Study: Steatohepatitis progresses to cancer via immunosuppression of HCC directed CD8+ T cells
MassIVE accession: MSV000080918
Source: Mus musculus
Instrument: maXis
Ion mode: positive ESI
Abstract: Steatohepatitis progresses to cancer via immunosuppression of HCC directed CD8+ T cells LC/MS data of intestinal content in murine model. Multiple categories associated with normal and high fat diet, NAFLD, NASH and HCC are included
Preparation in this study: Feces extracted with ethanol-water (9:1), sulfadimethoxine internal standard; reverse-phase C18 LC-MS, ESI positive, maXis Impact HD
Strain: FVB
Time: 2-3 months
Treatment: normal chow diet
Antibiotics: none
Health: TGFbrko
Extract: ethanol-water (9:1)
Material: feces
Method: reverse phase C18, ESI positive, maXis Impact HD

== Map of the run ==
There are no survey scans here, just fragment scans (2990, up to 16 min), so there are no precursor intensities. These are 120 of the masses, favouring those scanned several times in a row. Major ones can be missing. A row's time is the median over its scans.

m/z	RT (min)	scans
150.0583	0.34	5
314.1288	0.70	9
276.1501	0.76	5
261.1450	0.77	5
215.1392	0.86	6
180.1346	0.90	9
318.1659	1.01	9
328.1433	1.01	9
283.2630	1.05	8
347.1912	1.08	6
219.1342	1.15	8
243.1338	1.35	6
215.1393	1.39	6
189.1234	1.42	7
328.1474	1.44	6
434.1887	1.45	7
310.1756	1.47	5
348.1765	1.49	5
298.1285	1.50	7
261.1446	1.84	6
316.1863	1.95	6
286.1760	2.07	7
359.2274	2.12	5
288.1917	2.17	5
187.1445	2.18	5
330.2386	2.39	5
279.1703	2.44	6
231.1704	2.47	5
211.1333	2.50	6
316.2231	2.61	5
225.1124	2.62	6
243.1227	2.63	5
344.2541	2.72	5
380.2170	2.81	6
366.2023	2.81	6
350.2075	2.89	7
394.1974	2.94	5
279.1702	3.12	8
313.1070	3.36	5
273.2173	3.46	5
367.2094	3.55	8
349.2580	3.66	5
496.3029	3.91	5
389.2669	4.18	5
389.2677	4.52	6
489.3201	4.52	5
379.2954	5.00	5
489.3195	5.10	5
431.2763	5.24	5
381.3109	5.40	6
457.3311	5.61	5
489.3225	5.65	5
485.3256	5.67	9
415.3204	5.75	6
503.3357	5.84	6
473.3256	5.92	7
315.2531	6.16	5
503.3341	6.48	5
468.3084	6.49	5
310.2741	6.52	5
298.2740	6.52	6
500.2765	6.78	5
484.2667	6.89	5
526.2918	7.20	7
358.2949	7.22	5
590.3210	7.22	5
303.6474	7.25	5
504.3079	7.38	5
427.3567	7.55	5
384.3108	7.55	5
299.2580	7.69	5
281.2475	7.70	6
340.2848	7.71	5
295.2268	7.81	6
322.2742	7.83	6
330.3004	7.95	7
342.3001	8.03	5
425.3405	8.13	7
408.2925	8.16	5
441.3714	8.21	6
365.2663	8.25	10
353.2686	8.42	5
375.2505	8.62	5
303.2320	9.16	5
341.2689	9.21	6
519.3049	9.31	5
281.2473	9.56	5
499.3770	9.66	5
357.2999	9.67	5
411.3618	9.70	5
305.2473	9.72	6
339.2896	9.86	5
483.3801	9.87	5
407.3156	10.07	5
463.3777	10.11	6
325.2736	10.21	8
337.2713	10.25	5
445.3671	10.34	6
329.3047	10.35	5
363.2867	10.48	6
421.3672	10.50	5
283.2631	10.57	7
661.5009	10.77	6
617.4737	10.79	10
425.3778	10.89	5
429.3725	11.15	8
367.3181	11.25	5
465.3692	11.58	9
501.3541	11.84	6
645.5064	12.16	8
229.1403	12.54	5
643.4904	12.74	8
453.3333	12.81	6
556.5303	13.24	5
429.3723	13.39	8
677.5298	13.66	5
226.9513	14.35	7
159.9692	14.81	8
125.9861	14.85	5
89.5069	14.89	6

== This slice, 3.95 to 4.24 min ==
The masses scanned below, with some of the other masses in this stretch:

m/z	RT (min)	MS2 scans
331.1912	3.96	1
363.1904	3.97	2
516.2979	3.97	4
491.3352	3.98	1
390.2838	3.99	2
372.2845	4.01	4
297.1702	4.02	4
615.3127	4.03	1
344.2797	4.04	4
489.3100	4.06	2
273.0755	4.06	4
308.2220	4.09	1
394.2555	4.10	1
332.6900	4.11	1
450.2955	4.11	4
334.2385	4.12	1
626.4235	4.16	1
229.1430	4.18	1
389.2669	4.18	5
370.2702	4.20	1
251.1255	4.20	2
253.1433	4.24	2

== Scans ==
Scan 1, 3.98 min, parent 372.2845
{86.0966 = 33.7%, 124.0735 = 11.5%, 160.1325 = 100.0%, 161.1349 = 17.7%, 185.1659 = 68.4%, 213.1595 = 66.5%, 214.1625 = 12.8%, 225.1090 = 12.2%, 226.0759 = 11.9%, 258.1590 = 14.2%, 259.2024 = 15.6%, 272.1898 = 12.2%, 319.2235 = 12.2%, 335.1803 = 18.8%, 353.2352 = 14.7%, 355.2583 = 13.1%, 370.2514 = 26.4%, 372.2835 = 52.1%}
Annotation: Best ion formula, uncertain: C19H38N3O4+.
Fragment ions:
- 372.2835: C19H38N3O4+ (precursor)
- 355.2583: C19H35N2O4+ (NH3 lost)
- 272.1898: C17H24N2O+•
- 259.2024: C13H27N2O3+
- 213.1595: C11H21N2O2+
- 185.1659: C10H21N2O+
- 160.1325: C8H18NO2+
- 86.0966: C5H12N+

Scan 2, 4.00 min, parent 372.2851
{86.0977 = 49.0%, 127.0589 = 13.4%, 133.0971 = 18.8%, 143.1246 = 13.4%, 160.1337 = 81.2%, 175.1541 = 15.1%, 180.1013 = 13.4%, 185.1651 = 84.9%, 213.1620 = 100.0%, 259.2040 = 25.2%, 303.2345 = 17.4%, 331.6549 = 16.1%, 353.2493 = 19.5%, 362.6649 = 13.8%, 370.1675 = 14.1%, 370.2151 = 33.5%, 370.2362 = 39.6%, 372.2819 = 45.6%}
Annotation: Low-mass fragments fit 160.1337 C8H18NO2+, 133.0971 C5H13N2O2+.

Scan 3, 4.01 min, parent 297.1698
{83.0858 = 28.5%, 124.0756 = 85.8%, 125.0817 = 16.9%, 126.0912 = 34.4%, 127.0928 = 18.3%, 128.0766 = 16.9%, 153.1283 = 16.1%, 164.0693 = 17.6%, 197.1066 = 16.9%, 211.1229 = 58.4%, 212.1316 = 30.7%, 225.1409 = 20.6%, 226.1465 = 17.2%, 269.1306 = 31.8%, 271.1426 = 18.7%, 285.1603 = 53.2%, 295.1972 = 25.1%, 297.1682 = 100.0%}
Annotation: Low-mass fragments fit 153.1283 C10H17O+, 83.0858 C6H11+.

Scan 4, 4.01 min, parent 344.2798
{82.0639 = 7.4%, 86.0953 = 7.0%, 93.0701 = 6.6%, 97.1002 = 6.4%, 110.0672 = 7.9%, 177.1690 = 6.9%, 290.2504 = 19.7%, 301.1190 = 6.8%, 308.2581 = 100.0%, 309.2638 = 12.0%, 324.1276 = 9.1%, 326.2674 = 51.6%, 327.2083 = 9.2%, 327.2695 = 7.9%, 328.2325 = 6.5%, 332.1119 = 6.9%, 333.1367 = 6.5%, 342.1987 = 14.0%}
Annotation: Composition C19H38NO4+; not identified further.
Fragment ions:
- 326.2674: C19H36NO3+ (H2O lost)
- 308.2581: C19H34NO2+ (2 H2O lost)
- 93.0701: C7H9+

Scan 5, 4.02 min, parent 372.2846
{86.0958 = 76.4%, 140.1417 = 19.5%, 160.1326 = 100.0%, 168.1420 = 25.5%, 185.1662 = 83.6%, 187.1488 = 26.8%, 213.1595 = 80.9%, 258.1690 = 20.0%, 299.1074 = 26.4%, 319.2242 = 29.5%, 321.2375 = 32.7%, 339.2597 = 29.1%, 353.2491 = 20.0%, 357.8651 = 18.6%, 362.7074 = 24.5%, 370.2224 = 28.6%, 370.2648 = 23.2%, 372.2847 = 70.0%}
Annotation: Low-mass fragments fit 86.0958 C5H12N+. Possible markers: 86.0958 (leucine or isoleucine immonium).

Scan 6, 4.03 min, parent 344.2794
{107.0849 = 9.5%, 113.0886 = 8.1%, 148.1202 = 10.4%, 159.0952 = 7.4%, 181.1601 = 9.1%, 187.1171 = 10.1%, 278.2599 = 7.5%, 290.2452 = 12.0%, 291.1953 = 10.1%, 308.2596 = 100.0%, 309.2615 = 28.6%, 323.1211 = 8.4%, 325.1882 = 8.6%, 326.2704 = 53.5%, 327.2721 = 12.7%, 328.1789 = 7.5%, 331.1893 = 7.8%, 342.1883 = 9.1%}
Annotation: Composition C19H38NO4+; not identified further.
Fragment ions:
- 326.2704: C19H36NO3+ (H2O lost)
- 308.2596: C19H34NO2+ (2 H2O lost)
- 107.0849: C8H11+

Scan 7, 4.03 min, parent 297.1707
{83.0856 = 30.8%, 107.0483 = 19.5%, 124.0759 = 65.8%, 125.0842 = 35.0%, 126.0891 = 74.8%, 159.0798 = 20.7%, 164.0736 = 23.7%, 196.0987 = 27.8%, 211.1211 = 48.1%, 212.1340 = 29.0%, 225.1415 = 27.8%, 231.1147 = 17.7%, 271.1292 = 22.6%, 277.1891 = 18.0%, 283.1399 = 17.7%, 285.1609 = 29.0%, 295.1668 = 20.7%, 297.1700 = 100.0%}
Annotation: Best ion formula, uncertain: C17H21N4O+.

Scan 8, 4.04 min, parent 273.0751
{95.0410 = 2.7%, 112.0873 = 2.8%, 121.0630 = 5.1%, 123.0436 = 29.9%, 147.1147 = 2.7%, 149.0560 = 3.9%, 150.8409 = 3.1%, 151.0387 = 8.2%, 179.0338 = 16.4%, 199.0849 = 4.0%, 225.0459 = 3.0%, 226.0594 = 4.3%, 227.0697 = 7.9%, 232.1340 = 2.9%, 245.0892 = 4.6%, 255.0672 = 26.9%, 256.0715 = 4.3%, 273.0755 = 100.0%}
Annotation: Composition C15H13O5+; not identified further.
Fragment ions:
- 273.0755: C15H13O5+ (precursor)
- 227.0697: C14H11O3+ (CH2O2 lost)
- 179.0338: C9H7O4+ (C6H6O lost)
- 151.0387: C8H7O3+
- 123.0436: C7H7O2+

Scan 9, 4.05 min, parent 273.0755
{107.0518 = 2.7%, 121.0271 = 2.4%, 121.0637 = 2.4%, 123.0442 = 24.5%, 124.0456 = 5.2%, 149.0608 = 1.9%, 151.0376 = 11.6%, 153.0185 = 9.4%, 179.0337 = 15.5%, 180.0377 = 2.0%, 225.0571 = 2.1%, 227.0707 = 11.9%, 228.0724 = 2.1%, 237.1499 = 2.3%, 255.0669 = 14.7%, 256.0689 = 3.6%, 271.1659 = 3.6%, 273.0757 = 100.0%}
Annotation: Composition C15H13O5+; not identified further. This scan alone may not settle the call.
Structure candidates for C15H12O5 [M+H]+, most likely first:
- BIDD:ER0071, O=C1c2c(O)cc(O)cc2OCC1c1ccc(O)cc1 (22%)
- other (78%)
Fragment ions:
- 273.0757: C15H13O5+ (precursor)
- 227.0707: C14H11O3+ (CH2O2 lost)
- 179.0337: C9H7O4+ (C6H6O lost)
- 153.0185: C7H5O4+
- 123.0442: C7H7O2+

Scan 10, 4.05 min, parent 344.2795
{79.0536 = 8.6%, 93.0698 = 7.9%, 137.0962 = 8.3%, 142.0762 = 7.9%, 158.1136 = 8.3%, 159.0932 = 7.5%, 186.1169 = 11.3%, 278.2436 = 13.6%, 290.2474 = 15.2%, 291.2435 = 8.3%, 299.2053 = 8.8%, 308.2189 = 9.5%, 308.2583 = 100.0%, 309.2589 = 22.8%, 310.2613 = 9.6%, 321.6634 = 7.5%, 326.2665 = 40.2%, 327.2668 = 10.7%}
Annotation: Composition C19H38NO4+; not identified further.
Fragment ions:
- 308.2583: C19H34NO2+ (2 H2O lost)
- 290.2474: C19H32NO+ (3 H2O lost)
- 137.0962: C9H13O+
- 93.0698: C7H9+
- 79.0536: C6H7+

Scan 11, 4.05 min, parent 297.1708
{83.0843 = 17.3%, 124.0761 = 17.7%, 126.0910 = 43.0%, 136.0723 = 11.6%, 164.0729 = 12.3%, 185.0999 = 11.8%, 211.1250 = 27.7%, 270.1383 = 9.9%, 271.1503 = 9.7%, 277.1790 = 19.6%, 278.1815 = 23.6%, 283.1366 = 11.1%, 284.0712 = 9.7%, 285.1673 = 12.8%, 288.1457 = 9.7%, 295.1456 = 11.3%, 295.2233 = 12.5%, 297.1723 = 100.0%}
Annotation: Low-mass fragments fit 124.0761 C7H10NO+.

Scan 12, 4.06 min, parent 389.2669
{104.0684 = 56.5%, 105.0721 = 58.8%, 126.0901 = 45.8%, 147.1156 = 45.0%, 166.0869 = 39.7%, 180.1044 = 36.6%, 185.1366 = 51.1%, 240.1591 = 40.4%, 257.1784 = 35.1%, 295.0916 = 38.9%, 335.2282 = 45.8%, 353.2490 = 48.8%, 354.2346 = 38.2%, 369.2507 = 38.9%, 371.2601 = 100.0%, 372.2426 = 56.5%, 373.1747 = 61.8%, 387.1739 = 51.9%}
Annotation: Composition C24H37O4+; not identified further. This scan alone may not settle the call. Some main peaks are unassigned, so the spectrum may be mixed.

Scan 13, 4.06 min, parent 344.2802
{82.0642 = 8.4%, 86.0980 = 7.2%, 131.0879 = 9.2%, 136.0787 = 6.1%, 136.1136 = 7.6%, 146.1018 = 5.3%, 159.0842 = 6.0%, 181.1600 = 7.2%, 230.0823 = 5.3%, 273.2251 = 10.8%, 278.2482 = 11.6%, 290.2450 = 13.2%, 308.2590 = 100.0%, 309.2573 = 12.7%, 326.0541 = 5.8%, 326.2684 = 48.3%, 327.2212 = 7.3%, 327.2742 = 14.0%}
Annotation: Composition C19H38NO4+; not identified further. This scan alone may not settle the call.
Fragment ions:
- 326.2684: C19H36NO3+ (H2O lost)
- 308.2590: C19H34NO2+ (2 H2O lost)
- 278.2482: C18H32NO+
- 82.0642: C5H8N+

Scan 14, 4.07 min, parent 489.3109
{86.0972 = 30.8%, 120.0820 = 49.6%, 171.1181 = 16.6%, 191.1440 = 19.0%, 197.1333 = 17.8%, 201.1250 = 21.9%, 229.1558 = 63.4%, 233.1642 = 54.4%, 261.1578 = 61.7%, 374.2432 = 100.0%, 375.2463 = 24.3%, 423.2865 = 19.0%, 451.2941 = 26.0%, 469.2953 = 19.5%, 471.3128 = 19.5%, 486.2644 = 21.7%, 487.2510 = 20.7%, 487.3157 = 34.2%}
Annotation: Low-mass fragments fit 86.0972 C5H12N+. Possible markers: 86.0972 (leucine or isoleucine immonium).

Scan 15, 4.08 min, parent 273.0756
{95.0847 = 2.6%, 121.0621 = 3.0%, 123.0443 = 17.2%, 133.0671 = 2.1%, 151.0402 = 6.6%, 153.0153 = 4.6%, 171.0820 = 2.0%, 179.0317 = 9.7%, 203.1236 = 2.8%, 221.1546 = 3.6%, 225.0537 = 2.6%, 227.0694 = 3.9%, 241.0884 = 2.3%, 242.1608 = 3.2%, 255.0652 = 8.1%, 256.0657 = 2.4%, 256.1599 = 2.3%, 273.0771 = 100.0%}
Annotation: Composition C15H13O5+; not identified further.

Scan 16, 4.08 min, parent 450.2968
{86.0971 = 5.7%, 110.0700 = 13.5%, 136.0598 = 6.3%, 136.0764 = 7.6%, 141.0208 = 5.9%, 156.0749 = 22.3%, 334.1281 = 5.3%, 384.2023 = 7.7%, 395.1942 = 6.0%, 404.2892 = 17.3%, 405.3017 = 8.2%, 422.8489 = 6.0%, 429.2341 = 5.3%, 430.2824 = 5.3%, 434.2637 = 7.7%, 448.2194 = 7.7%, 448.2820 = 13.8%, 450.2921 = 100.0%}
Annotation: Low-mass fragments fit 136.0764 C8H10NO+, 86.0971 C5H12N+. Possible markers: 136.0764 (tyrosine immonium), 86.0971 (leucine or isoleucine immonium).

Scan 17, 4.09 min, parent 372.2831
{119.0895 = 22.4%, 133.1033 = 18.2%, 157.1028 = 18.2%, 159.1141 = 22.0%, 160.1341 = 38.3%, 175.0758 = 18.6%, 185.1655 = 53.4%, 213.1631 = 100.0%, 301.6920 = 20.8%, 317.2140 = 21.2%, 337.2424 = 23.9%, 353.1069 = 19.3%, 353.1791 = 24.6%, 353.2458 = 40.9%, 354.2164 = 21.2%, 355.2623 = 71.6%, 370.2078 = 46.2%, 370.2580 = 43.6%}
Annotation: Low-mass fragments fit 160.1341 C8H18NO2+.

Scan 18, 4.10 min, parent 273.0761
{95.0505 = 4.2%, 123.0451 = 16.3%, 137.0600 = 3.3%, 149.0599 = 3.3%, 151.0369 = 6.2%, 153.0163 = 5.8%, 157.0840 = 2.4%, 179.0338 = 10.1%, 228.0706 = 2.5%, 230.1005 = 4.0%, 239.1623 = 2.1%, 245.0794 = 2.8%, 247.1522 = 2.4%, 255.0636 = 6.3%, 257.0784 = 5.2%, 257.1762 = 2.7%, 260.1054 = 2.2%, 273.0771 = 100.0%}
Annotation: Composition C15H13O5+; not identified further.

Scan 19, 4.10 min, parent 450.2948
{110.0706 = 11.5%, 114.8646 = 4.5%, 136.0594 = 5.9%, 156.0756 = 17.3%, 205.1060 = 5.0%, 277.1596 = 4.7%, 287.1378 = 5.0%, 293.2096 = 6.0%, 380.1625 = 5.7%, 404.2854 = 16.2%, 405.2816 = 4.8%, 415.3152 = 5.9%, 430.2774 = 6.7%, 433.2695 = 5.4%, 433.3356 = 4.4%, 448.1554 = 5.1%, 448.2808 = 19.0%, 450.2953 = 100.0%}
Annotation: Neutral losses: NH3 to 433.2695. Low-mass fragments fit 110.0706 C5H8N3+. Possible markers: 110.0706 (histidine immonium).

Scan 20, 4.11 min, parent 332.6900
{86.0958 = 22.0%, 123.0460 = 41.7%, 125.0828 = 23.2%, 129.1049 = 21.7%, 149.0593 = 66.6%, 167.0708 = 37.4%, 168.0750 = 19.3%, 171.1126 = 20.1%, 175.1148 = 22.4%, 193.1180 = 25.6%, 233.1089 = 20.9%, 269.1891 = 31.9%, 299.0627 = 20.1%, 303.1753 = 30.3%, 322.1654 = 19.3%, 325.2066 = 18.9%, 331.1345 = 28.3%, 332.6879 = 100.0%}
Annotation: Low-mass fragments fit 86.0958 C5H12N+. Possible markers: 86.0958 (leucine or isoleucine immonium).

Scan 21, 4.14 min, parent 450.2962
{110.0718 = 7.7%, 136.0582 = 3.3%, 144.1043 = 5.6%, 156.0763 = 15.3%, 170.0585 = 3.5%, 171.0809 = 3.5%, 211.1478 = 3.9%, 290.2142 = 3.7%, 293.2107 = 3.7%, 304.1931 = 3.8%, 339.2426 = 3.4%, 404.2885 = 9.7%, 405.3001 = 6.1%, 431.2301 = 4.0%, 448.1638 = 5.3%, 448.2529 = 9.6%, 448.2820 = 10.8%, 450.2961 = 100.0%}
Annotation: Low-mass fragments fit 156.0763 C6H10N3O2+.

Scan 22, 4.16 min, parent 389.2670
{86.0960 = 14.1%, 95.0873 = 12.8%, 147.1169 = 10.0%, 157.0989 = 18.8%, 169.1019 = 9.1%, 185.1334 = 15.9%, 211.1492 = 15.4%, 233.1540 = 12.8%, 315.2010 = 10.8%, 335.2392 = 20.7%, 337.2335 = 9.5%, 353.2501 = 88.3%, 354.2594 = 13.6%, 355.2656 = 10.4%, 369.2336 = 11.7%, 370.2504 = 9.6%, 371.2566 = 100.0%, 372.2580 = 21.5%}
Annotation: Neutral losses: H2O to 371.2566. Low-mass fragments fit 169.1019 C13H13+, 147.1169 C11H15+, 86.0960 C5H12N+.

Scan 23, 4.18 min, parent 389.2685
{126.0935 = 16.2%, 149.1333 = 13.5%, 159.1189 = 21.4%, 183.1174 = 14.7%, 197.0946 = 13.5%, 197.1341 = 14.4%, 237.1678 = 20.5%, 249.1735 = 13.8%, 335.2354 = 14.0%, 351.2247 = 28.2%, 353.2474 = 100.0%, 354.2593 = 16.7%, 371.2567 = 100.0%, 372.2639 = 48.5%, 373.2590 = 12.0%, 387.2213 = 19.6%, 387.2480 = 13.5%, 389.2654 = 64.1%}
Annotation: Neutral losses: 2 H2O to 353.2474. Low-mass fragments fit 149.1333 C11H17+.

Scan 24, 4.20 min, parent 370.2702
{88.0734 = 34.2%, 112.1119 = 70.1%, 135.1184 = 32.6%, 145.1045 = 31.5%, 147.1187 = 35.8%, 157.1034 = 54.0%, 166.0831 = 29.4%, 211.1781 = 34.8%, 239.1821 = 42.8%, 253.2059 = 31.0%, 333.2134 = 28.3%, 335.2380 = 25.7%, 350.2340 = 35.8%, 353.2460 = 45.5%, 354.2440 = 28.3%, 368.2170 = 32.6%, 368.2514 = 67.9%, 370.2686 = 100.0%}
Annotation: Composition C19H36N3O4+; not identified further. This scan alone may not settle the call.

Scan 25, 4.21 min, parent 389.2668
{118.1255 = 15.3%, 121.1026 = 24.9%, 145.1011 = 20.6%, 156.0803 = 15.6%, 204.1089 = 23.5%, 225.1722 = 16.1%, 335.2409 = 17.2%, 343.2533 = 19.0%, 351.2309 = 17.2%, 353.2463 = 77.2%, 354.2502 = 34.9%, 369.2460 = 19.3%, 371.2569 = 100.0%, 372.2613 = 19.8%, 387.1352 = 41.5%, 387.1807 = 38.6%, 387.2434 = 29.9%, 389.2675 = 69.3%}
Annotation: Neutral losses: H2O to 371.2569, 2 H2O to 353.2463. Low-mass fragments fit 156.0803 C11H10N+, 145.1011 C11H13+.

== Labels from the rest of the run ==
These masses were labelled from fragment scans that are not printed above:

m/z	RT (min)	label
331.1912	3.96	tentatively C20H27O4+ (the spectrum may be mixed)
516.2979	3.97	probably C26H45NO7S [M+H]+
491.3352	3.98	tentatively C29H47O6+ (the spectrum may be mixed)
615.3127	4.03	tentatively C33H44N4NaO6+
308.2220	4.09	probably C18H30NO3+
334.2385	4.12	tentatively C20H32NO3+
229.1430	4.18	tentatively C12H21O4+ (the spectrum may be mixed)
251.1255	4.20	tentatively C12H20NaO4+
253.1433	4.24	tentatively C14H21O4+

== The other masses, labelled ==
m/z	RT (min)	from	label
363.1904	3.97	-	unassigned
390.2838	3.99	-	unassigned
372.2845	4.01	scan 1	tentatively C19H38N3O4+
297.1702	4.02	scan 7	tentatively C17H21N4O+
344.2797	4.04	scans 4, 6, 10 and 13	C19H38NO4+
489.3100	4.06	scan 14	unassigned
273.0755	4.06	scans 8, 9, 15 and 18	C15H13O5+
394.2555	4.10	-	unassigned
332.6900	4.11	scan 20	unassigned
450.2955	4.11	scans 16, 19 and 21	unassigned
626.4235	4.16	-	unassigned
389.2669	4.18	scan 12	probably C24H37O4+ (the spectrum may be mixed)
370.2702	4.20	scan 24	probably C19H36N3O4+